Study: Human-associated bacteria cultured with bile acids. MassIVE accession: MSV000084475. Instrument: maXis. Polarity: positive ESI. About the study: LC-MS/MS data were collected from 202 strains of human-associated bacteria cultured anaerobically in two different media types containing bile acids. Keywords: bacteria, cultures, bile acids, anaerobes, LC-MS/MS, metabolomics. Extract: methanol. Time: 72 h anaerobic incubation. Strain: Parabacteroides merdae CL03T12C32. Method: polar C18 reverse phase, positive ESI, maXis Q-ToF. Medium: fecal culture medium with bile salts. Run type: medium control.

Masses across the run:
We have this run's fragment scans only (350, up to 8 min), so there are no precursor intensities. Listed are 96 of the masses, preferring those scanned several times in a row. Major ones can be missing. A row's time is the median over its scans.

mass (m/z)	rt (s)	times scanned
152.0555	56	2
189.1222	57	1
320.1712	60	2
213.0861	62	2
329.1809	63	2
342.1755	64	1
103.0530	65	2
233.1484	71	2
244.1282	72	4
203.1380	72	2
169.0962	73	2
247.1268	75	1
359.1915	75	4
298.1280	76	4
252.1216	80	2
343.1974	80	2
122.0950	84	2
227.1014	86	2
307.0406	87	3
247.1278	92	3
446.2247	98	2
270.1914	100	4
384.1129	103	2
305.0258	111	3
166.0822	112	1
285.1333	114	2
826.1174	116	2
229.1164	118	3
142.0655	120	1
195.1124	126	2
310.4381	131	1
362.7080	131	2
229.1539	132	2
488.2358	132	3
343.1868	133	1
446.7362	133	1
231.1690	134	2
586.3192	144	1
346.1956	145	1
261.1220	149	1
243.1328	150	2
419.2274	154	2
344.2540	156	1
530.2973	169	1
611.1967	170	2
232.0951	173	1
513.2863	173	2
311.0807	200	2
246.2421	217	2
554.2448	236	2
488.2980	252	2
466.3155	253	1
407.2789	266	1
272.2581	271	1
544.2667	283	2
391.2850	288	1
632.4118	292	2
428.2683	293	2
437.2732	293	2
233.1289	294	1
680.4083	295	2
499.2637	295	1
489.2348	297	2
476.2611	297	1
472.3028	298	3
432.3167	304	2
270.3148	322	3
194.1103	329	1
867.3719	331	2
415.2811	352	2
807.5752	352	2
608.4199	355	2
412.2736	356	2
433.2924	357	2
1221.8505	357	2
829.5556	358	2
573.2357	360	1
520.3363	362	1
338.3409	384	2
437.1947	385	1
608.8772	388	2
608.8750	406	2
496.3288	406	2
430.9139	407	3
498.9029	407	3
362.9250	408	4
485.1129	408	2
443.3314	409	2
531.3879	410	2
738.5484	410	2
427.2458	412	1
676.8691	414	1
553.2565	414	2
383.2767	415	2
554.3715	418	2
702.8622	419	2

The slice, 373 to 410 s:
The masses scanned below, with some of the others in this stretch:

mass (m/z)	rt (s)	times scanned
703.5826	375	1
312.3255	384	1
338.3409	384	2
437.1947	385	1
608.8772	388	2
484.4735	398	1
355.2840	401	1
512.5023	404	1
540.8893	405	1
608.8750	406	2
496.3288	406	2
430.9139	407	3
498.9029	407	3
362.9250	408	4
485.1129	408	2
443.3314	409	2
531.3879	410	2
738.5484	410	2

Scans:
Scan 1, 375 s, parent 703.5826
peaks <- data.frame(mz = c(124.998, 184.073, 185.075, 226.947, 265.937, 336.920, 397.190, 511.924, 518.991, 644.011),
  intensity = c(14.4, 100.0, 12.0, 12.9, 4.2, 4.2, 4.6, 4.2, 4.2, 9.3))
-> Ranked ion formulas (unconfirmed): C39H79N2O8+, score 0.11. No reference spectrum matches.

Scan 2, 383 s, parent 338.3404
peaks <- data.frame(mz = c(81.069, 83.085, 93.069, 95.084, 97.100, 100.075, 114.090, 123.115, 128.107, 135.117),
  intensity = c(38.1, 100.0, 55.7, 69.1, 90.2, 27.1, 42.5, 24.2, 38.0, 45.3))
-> The ion is C22H44NO+. A better scan would help confirm this.

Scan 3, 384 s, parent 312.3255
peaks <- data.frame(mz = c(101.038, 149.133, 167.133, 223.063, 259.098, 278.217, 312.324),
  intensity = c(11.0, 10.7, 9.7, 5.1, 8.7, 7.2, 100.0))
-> Tentative composition C20H42NO+. A better scan would help confirm this.

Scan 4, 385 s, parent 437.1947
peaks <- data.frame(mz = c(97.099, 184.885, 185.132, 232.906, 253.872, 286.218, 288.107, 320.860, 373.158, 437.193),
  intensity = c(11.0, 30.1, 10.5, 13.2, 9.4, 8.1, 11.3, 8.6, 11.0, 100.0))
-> Tentative composition C24H30NaO6+. A better scan would help confirm this.

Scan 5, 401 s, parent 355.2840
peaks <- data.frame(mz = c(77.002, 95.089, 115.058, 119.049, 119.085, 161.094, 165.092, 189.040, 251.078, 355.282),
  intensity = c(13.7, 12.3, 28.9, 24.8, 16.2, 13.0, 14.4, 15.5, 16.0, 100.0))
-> Tentative composition C21H39O4+.

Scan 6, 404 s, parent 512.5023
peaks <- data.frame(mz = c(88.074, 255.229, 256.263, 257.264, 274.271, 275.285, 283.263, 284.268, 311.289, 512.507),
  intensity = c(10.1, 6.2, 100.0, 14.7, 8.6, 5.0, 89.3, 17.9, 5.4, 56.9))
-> Low-mass fragments fit 88.074 C4H10NO+. Ranked ion formulas (unconfirmed): C32H66NO3+, score 0.63. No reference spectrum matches.

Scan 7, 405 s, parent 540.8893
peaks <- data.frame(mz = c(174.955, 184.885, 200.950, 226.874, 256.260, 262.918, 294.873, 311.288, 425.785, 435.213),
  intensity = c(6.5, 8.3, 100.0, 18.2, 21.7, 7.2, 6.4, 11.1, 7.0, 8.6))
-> Reads as inorganic or metal-containing ion. A better scan would help confirm this. Estimated probability 0.77.

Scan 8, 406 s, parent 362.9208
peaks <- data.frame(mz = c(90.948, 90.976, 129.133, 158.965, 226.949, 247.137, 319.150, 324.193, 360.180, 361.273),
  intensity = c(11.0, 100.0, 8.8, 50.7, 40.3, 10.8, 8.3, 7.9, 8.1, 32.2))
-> Reads as inorganic or metal-containing ion. Estimated probability 0.80.

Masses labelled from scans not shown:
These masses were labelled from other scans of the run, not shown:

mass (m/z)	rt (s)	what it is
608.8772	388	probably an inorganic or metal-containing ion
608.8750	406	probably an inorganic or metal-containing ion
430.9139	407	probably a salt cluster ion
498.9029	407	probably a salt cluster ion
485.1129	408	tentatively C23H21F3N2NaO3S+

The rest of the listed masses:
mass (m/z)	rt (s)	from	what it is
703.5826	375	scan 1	unassigned
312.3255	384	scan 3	tentatively C20H42NO+
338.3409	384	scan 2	probably C22H44NO+
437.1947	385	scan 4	tentatively C24H30NaO6+
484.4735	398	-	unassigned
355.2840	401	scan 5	tentatively C21H39O4+
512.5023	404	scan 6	unassigned
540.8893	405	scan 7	probably an inorganic or metal-containing ion
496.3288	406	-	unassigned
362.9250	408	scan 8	probably an inorganic or metal-containing ion
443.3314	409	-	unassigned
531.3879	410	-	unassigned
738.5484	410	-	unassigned